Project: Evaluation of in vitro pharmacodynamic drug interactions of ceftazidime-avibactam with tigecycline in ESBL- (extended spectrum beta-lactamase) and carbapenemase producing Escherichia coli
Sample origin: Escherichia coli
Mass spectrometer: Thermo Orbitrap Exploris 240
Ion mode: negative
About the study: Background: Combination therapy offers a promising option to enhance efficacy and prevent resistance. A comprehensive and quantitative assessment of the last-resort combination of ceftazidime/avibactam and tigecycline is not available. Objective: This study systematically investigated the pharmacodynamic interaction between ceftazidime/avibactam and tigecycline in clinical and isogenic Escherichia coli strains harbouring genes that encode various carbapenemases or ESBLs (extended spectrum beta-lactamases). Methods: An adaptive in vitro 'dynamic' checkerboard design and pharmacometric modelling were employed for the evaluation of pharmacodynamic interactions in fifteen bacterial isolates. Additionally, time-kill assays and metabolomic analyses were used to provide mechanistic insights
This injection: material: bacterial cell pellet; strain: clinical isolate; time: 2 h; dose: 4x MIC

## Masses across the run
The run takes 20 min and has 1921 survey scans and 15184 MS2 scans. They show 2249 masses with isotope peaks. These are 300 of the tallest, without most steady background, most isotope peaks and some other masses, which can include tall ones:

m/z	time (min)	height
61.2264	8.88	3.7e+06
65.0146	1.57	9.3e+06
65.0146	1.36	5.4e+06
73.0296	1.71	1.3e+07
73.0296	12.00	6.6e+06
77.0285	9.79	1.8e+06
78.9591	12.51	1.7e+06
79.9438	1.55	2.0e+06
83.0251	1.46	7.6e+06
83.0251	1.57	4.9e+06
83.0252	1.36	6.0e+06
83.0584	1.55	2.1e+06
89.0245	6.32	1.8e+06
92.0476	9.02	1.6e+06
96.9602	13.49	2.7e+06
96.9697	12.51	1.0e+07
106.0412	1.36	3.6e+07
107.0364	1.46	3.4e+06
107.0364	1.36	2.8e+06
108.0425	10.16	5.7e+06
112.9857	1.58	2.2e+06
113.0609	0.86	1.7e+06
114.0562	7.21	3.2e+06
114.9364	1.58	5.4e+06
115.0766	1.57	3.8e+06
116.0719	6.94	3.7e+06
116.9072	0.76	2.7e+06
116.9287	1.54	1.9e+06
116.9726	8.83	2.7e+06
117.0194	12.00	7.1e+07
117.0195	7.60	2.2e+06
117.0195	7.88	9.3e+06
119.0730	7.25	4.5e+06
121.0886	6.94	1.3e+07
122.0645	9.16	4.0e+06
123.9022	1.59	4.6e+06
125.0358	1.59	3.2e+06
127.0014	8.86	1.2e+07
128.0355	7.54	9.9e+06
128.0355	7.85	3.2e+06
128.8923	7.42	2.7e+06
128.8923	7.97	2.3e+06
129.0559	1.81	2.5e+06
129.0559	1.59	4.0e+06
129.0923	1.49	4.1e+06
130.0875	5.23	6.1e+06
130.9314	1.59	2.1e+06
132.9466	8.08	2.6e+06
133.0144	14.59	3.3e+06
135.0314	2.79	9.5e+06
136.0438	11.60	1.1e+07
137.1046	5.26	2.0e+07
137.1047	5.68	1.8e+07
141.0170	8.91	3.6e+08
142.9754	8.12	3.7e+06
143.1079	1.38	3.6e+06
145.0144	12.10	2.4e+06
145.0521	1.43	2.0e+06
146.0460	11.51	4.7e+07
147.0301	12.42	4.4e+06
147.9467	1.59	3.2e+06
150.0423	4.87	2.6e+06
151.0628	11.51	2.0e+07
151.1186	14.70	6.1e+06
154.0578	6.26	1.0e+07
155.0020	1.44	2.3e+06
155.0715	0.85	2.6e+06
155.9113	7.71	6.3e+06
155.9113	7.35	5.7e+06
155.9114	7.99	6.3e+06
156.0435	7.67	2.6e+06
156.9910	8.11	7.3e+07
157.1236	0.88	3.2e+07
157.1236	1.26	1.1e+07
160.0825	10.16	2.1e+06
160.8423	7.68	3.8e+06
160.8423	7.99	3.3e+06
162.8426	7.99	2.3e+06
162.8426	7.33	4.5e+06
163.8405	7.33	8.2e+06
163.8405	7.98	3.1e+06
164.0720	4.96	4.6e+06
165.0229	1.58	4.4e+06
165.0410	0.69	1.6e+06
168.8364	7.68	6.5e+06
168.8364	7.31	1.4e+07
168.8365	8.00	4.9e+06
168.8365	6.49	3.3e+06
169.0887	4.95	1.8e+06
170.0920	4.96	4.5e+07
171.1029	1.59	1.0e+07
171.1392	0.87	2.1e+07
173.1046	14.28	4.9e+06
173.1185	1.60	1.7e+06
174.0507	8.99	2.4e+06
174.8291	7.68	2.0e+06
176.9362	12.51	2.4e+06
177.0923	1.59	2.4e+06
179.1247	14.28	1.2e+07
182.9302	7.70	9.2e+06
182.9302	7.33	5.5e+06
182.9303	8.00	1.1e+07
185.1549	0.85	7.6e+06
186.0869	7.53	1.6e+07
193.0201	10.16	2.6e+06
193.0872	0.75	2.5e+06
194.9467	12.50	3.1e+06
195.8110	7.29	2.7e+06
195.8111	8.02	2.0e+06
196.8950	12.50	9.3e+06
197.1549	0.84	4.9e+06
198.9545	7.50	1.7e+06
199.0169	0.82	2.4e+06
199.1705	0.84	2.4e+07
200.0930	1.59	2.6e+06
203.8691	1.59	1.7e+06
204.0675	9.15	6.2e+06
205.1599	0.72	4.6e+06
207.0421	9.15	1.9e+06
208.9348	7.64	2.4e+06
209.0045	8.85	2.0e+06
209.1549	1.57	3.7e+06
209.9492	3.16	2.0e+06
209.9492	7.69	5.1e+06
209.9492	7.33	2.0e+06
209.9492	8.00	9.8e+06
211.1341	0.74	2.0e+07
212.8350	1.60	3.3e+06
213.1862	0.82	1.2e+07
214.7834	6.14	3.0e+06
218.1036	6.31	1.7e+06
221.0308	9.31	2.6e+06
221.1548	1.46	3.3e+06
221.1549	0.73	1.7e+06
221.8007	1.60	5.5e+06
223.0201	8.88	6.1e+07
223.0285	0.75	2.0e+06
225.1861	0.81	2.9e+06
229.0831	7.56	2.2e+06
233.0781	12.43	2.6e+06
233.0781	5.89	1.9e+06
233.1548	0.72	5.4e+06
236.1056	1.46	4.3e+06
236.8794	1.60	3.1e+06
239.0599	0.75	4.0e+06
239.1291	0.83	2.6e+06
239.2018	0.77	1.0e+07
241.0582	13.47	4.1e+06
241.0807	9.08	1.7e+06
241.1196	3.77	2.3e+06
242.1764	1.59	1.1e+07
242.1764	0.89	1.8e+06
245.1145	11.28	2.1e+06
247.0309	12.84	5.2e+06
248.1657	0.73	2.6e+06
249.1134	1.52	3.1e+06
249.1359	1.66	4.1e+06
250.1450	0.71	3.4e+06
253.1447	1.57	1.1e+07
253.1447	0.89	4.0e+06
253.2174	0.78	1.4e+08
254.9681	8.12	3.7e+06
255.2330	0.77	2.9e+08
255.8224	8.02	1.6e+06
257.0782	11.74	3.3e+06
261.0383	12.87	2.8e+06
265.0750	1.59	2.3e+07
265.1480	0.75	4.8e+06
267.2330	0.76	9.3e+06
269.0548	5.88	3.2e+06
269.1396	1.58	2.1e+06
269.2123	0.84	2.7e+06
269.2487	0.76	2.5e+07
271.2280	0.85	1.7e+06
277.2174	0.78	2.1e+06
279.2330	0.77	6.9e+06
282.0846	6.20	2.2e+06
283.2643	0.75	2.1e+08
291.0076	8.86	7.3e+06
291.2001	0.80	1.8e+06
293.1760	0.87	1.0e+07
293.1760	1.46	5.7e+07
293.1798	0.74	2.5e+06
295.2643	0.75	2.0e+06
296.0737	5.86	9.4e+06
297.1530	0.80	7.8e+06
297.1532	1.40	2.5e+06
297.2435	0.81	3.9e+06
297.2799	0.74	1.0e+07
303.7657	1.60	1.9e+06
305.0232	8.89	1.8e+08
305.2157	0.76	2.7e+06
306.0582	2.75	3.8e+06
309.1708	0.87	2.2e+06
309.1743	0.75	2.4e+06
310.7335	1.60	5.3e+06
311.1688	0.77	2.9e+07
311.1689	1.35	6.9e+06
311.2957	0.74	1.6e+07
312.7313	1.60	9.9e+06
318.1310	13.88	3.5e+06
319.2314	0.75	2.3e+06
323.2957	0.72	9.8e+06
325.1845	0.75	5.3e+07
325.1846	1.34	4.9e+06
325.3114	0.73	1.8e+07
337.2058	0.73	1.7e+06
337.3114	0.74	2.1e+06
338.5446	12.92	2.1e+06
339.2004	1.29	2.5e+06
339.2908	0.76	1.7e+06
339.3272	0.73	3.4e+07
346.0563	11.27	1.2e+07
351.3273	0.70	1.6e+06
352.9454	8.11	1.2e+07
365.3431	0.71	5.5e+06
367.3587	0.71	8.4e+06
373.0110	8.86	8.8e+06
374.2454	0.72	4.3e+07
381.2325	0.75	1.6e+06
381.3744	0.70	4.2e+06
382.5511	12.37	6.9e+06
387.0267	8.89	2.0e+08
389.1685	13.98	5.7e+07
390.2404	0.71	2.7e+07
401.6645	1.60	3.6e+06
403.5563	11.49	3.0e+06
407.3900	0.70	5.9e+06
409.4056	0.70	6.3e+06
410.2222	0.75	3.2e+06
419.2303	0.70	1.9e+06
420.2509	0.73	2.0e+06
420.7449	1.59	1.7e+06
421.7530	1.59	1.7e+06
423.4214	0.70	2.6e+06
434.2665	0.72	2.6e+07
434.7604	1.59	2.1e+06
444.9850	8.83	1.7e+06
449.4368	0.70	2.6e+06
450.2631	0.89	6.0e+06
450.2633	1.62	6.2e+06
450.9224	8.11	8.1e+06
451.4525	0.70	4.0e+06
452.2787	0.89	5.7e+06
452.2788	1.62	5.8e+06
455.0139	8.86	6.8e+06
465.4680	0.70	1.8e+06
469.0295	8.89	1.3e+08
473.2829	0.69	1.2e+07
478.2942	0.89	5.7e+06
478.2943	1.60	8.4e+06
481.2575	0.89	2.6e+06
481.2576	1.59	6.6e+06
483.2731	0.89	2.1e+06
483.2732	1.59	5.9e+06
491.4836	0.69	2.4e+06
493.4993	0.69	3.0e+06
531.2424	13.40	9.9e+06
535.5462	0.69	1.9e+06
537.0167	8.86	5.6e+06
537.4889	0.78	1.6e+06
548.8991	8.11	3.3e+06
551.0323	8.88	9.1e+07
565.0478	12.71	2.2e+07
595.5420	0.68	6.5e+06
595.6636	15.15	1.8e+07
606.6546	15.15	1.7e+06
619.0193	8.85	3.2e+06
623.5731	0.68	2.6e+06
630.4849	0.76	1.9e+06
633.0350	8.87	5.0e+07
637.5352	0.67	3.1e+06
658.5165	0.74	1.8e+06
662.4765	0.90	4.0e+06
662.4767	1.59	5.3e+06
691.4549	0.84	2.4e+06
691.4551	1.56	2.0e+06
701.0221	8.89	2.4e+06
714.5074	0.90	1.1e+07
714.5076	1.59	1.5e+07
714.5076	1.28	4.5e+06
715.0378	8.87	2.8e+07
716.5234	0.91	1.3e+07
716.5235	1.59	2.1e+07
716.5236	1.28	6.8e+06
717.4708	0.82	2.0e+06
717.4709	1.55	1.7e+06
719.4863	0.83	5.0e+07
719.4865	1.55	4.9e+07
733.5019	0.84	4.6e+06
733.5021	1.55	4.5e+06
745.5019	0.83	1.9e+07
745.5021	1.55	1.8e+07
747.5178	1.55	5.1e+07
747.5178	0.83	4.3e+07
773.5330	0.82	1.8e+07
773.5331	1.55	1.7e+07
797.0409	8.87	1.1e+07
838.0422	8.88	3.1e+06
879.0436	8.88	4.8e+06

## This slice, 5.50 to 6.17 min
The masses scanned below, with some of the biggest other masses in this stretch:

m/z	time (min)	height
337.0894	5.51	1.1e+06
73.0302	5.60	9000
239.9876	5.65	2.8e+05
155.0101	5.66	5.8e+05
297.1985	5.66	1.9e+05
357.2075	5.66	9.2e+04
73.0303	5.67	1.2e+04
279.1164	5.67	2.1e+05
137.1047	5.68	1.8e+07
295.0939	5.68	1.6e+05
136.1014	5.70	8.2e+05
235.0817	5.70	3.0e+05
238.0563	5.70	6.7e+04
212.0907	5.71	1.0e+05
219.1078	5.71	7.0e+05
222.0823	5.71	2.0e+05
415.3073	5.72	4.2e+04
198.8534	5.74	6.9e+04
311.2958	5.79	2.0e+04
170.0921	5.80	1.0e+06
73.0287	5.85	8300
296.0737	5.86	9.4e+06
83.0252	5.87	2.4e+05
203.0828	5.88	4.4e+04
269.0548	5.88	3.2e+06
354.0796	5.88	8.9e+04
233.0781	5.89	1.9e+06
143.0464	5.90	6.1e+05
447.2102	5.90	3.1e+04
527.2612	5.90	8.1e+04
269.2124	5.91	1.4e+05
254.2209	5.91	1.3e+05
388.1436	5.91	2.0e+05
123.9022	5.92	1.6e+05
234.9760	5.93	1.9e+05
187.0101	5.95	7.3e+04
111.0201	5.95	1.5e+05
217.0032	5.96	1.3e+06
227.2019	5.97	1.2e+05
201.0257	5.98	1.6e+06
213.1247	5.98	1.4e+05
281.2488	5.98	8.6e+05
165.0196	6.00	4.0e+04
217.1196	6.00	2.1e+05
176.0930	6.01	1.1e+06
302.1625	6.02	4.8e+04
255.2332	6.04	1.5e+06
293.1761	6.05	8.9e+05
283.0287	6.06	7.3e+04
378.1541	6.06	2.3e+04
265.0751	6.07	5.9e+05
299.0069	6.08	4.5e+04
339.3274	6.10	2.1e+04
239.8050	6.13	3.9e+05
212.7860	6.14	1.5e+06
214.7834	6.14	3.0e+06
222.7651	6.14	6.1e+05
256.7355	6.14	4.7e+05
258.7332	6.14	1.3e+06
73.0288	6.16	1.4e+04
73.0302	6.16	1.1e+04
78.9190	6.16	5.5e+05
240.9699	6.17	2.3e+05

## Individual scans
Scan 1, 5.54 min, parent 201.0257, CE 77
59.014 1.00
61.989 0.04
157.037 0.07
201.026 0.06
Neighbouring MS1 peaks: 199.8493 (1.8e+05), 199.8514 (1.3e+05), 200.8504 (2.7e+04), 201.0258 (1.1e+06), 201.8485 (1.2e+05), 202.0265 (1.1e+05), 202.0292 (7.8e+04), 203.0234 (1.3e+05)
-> Formula candidates: C5H13O4S2- 0.18. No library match.

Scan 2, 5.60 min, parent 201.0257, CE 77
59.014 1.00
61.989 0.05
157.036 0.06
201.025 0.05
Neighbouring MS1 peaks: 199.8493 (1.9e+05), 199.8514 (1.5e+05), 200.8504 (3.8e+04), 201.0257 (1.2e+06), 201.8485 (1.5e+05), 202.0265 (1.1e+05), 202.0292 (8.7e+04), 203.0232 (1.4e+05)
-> Formula candidates: C5H13O4S2- 0.13. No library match.

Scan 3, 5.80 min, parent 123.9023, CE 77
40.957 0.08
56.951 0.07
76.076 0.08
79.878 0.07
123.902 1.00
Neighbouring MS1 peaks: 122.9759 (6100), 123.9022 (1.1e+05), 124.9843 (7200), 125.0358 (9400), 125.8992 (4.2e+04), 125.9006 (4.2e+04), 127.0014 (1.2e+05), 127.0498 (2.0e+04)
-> Reads as inorganic or metal-containing ion.

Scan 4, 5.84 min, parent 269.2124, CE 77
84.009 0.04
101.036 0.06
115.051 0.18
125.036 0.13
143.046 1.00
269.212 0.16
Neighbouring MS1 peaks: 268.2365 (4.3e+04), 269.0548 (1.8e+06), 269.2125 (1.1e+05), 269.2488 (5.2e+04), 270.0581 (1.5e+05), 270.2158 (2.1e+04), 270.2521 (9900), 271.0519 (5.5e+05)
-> Ion formula probably C16H29O3-. This scan alone may not settle the call. Some main peaks are unassigned, so the spectrum may be mixed. The spectrum may be mixed.

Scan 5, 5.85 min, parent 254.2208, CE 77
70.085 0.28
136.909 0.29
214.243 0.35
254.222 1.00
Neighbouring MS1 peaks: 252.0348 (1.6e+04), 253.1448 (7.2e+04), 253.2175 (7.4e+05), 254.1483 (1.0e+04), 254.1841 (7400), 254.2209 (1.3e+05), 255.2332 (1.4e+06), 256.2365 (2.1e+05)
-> The ion is C16H29O2-. What was isolated is the M+1 isotope of that ion.

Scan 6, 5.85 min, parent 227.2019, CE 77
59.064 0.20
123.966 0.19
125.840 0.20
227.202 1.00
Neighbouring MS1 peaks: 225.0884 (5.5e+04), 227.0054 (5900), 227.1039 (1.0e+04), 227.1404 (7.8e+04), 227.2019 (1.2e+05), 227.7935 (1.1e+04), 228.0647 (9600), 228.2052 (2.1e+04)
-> The ion is C14H27O2-.

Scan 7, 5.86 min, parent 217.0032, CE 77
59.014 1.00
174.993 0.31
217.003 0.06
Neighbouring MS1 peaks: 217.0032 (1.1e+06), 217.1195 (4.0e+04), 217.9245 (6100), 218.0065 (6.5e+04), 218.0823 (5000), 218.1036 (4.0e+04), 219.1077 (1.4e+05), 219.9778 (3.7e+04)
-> Precursor loses C2H2O to 174.993. Ion C4H9O8S-, likely [M+HCOO]- of C3H8O6S; structure open. Another ion of the same compound would help confirm this.

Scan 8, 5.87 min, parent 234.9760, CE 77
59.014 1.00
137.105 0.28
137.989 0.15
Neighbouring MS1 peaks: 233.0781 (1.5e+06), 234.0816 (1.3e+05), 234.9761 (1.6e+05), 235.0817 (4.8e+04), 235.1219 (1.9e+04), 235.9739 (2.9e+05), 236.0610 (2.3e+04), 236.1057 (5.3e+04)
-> Reads as inorganic or metal-containing ion. This scan alone may not settle the call.

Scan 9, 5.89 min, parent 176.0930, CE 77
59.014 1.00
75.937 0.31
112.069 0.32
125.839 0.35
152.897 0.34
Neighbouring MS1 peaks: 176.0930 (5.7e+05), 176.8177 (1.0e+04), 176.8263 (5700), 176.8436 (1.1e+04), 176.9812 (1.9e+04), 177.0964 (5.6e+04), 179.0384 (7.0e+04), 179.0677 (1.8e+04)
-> The ion is C7H14NO4-. Some main peaks are unassigned, so the spectrum may be mixed.

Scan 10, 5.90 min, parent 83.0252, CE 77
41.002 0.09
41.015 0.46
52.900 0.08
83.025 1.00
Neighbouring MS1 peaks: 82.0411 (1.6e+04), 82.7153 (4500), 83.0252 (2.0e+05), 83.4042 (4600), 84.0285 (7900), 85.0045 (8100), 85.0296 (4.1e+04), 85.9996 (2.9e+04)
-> The ion is C3H3N2O-.

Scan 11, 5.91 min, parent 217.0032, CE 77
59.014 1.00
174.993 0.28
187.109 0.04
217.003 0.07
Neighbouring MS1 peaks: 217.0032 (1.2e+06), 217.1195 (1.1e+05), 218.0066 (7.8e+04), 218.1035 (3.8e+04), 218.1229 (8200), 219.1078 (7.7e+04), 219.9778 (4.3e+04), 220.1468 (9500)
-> Precursor loses C2H2O to 174.993. Ion formula probably C4H9O8S-. Another ion of the same compound would help confirm this.

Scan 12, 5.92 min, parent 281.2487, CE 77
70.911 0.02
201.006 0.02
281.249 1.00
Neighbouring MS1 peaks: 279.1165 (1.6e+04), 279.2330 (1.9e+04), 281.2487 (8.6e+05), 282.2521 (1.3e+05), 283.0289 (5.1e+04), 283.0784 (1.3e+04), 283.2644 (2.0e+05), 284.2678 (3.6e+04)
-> The ion is C18H33O2-. This scan alone may not settle the call.

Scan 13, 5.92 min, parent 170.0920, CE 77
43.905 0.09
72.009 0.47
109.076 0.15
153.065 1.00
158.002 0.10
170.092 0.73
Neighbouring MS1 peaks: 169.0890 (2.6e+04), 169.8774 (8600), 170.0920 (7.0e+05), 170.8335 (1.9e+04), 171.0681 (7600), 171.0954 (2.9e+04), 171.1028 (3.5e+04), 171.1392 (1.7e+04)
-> Precursor loses NH3 to 153.065. No confident formula. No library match.

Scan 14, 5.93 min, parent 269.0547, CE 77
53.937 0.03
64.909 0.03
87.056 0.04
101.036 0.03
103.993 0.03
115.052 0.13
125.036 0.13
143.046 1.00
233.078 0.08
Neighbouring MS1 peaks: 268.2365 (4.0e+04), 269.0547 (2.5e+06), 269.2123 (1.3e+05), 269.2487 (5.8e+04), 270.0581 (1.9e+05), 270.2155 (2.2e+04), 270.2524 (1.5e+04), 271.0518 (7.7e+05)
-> Ion C8H14ClN2O6-, likely [M+Cl]- of C8H14N2O6; structure open.
Candidates for C8H14N2O6 [M+Cl]-, with the chance of each:
O=CNCC(=O)NC1OC(CO)C(O)C1O 0.25
O=CNCC(=O)NC1OCC(O)C(O)C1O (in silico) 0.10
NC(=O)CN(C=O)C1OC(CO)C(O)C1O 0.06
not listed 0.59

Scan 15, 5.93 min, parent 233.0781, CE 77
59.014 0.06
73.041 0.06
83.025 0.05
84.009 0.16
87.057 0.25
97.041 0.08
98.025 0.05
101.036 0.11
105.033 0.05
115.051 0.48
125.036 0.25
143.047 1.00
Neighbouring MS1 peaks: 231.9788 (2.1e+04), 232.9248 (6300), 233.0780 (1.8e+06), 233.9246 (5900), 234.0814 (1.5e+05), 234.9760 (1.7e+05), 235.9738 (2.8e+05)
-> Appears at about the same time as scan 14, and the two masses fit one molecule, C8H14N2O6, as [M+Cl]- there and [M-H]- here. Precursor loses C5H8O4 to 101.036. Tentatively O=CNCC(=O)NC1OC(CO)C(O)C1O (C8H14N2O6, [M-H]-). Likely class: Carboxylic acids and derivatives.
Candidates for C8H14N2O6 [M-H]-, with the chance of each:
O=CNCC(=O)NC1OC(CO)C(O)C1O 0.53
NC(=O)CN(C=O)C1OC(CO)C(O)C1O 0.03
O=CNCC(=O)NC1OCC(O)C(O)C1O (in silico) 0.03
not listed 0.41

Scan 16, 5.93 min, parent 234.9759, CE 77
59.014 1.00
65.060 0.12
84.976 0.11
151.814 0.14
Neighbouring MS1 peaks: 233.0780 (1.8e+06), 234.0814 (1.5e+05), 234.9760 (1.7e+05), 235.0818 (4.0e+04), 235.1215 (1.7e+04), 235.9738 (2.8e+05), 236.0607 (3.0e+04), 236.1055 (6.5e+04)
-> Reads as inorganic or metal-containing ion. This scan alone may not settle the call.

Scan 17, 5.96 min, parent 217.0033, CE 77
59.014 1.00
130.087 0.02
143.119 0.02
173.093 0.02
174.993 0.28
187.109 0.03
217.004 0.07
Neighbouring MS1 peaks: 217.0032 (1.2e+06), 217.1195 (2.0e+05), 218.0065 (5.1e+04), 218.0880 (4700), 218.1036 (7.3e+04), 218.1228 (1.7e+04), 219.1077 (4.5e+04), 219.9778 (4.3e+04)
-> Precursor loses C2H2O to 174.993. Ion formula probably C4H9O8S-. Another ion of the same compound would help confirm this.

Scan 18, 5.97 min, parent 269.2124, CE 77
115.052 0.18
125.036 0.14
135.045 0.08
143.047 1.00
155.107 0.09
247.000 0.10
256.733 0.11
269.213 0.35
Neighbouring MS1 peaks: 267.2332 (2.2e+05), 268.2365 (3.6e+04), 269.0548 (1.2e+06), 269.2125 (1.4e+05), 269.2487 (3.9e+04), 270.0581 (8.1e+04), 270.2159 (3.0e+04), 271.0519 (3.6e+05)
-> Ion formula probably C16H29O3-. This scan alone may not settle the call. Some main peaks are unassigned, so the spectrum may be mixed. The spectrum may be mixed.

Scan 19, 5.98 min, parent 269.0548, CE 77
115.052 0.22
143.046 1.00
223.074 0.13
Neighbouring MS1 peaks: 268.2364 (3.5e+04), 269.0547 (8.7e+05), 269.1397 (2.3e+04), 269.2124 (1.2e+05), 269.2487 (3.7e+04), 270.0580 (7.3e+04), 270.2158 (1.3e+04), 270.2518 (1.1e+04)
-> Appears at about the same time as scan 15, and together they fit one molecule, C8H14N2O6, as [M-H]- there and [M+Cl]- here. The ion is then C8H14ClN2O6-.

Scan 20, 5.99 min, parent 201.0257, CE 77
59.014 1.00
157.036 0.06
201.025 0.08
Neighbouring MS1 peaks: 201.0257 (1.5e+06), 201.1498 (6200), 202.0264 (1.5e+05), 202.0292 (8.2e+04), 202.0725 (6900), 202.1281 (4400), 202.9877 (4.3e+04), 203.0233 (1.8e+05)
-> Formula candidates: C5H13O4S2- 0.21. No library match.

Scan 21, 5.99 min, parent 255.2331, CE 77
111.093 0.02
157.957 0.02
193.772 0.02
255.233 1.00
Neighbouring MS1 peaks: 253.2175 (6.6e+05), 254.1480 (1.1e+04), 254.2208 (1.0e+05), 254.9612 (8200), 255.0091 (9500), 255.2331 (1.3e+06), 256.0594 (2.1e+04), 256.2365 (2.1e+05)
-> The ion is C16H31O2-.

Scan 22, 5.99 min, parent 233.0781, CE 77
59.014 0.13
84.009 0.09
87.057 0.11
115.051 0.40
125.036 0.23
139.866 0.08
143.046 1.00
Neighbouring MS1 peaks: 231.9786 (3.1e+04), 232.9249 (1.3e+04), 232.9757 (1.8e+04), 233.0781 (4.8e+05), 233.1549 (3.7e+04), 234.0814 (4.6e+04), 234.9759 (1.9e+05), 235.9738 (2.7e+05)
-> Appears at about the same time as scan 14, and together they fit one molecule, C8H14N2O6, as [M+Cl]- there and [M-H]- here. Tentatively O=CNCC(=O)NC1OC(CO)C(O)C1O (C8H14N2O6, [M-H]-). Likely class: Carboxylic acids and derivatives.
Candidates for C8H14N2O6 [M-H]-, with the chance of each:
O=CNCC(=O)NC1OC(CO)C(O)C1O 0.53
NC(=O)CN(C=O)C1OC(CO)C(O)C1O 0.03
O=CNCC(=O)NC1OCC(O)C(O)C1O (in silico) 0.03
not listed 0.41

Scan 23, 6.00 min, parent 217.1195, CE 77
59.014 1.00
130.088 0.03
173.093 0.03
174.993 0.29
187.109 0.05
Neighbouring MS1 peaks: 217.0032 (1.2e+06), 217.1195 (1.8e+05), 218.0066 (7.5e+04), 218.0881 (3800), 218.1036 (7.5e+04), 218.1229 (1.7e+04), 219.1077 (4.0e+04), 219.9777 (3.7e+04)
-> The ion is C9H17N2O4-.

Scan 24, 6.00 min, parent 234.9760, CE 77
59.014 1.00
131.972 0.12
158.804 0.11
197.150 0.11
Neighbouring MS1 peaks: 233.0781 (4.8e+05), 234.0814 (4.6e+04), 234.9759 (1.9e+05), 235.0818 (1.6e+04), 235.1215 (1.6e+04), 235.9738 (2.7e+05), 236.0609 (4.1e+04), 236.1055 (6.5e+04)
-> Reads as inorganic or metal-containing ion. This scan alone may not settle the call.

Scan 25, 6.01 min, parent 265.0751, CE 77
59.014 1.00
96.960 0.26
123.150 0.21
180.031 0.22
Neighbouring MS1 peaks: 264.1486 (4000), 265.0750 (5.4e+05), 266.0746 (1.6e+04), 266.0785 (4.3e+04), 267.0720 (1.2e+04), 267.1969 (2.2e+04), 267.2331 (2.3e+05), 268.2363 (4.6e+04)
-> Ion formula probably C10H17O6S-. This scan alone may not settle the call.

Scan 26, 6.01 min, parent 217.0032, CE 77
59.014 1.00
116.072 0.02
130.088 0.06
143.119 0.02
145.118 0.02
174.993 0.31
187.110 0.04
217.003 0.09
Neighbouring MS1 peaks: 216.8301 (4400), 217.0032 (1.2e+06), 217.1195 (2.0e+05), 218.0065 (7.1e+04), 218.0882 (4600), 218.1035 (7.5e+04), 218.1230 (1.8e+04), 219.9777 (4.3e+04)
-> Precursor loses C2H2O to 174.993. Ion formula probably C4H9O8S-. Another ion of the same compound would help confirm this.

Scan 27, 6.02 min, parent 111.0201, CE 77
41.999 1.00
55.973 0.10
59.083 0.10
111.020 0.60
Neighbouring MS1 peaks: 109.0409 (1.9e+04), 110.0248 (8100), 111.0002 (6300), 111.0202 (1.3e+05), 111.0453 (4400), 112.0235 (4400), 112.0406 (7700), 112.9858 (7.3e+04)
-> The ion is C4H3N2O2-.

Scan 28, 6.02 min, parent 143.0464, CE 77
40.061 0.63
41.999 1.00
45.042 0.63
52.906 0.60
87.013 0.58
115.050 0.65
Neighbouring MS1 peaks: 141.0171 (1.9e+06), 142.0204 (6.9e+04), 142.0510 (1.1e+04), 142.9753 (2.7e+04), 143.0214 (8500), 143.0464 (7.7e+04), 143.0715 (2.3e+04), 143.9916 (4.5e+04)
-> Elutes with scan 15, whose fragments include this mass, so it may be a piece formed before the scan. Going by this scan only: Precursor loses CO to 115.050. Ion formula probably C5H7N2O3-. Some main peaks are unassigned, so the spectrum may be mixed.

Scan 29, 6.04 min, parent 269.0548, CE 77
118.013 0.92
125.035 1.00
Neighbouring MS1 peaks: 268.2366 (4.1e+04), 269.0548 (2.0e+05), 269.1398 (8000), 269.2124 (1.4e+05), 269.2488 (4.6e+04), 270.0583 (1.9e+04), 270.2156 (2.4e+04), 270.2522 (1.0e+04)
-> Comes out with scan 15, and the two masses fit one molecule, C8H14N2O6, as [M-H]- there and [M+Cl]- here. The ion is then C8H14ClN2O6-.

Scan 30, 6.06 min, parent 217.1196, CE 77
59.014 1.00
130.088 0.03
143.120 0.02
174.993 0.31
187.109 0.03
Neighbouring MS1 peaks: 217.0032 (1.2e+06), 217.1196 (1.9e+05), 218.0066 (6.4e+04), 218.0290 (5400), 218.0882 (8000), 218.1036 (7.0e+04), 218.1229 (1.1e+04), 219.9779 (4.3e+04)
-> The ion is C9H17N2O4-.

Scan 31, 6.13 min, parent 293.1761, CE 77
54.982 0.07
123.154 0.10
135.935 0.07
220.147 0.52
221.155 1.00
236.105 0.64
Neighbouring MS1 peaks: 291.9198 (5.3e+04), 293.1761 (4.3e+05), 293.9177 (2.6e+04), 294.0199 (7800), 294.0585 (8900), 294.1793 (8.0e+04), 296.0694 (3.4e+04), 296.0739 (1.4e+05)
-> Formula only (level 4): ion C17H25O4-; adduct uncertain.

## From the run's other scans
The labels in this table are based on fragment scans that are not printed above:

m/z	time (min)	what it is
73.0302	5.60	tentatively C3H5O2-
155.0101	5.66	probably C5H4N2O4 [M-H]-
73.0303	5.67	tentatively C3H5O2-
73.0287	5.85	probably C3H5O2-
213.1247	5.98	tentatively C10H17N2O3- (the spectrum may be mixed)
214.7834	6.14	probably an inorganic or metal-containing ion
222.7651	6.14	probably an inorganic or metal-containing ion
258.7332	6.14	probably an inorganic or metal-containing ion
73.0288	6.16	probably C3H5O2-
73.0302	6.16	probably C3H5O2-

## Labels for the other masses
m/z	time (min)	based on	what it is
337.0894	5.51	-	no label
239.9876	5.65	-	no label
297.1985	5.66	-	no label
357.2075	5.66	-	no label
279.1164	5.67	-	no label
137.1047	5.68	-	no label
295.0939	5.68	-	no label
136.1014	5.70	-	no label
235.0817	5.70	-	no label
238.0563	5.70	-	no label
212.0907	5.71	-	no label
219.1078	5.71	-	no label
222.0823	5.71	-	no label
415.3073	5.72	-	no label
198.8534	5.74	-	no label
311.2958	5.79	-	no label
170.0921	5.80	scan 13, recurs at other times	no label (perhaps background, or a peak's tail)
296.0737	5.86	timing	probably [M+NO3]- of the molecule that gives 233.0781 (tentatively O=CNCC(=O)NC1OC(CO)C(O)C1O)
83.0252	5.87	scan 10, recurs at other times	C3H3N2O- (perhaps background, or a peak's tail)
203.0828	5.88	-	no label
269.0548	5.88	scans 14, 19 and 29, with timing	probably [M+Cl]- of the molecule that gives 233.0781 (tentatively O=CNCC(=O)NC1OC(CO)C(O)C1O)
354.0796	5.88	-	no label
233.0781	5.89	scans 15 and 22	tentatively O=CNCC(=O)NC1OC(CO)C(O)C1O, C8H14N2O6 [M-H]-
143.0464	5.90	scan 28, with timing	C5H7N2O3-, probably an in-source fragment of the molecule that gives 233.0781 (tentatively O=CNCC(=O)NC1OC(CO)C(O)C1O)
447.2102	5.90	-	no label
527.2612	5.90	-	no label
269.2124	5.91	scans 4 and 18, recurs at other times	tentatively C16H29O3- (the spectrum may be mixed) (perhaps background, or a peak's tail)
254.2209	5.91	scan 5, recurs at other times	perhaps an isotope peak of C16H29O2- (perhaps background, or a peak's tail)
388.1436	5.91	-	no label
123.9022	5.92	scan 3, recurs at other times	probably an inorganic or metal-containing ion (perhaps background, or a peak's tail)
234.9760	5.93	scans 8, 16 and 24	probably an inorganic or metal-containing ion
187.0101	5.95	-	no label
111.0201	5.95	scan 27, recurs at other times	C4H3N2O2- (perhaps background, or a peak's tail)
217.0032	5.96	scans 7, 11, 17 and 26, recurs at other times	probably C3H8O6S [M+HCOO]- (perhaps background, or a peak's tail)
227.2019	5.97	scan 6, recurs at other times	probably C14H27O2- (perhaps background, or a peak's tail)
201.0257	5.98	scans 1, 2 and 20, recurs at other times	no label (perhaps background, or a peak's tail)
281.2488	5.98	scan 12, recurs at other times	probably C18H33O2- (perhaps background, or a peak's tail)
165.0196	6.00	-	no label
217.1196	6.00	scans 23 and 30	C9H17N2O4-
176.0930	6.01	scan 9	probably C7H14NO4- (the spectrum may be mixed)
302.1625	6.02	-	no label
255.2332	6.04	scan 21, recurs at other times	probably C16H31O2- (perhaps background, or a peak's tail)
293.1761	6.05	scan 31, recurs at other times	C17H25O4- (perhaps background, or a peak's tail)
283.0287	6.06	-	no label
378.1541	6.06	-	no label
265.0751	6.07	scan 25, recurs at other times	tentatively C10H17O6S- (perhaps background, or a peak's tail)
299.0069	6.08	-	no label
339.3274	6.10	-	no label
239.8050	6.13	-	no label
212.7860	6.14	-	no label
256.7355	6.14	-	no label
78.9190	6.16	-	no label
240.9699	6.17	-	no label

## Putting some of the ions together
- At 5.89 min, 4 masses probably come from one molecule, tentatively O=CNCC(=O)NC1OC(CO)C(O)C1O (C8H14N2O6): 233.0781 [M-H]-, 269.0548 [M+Cl]-, 296.0737 [M+NO3]- and 143.0464 fragment.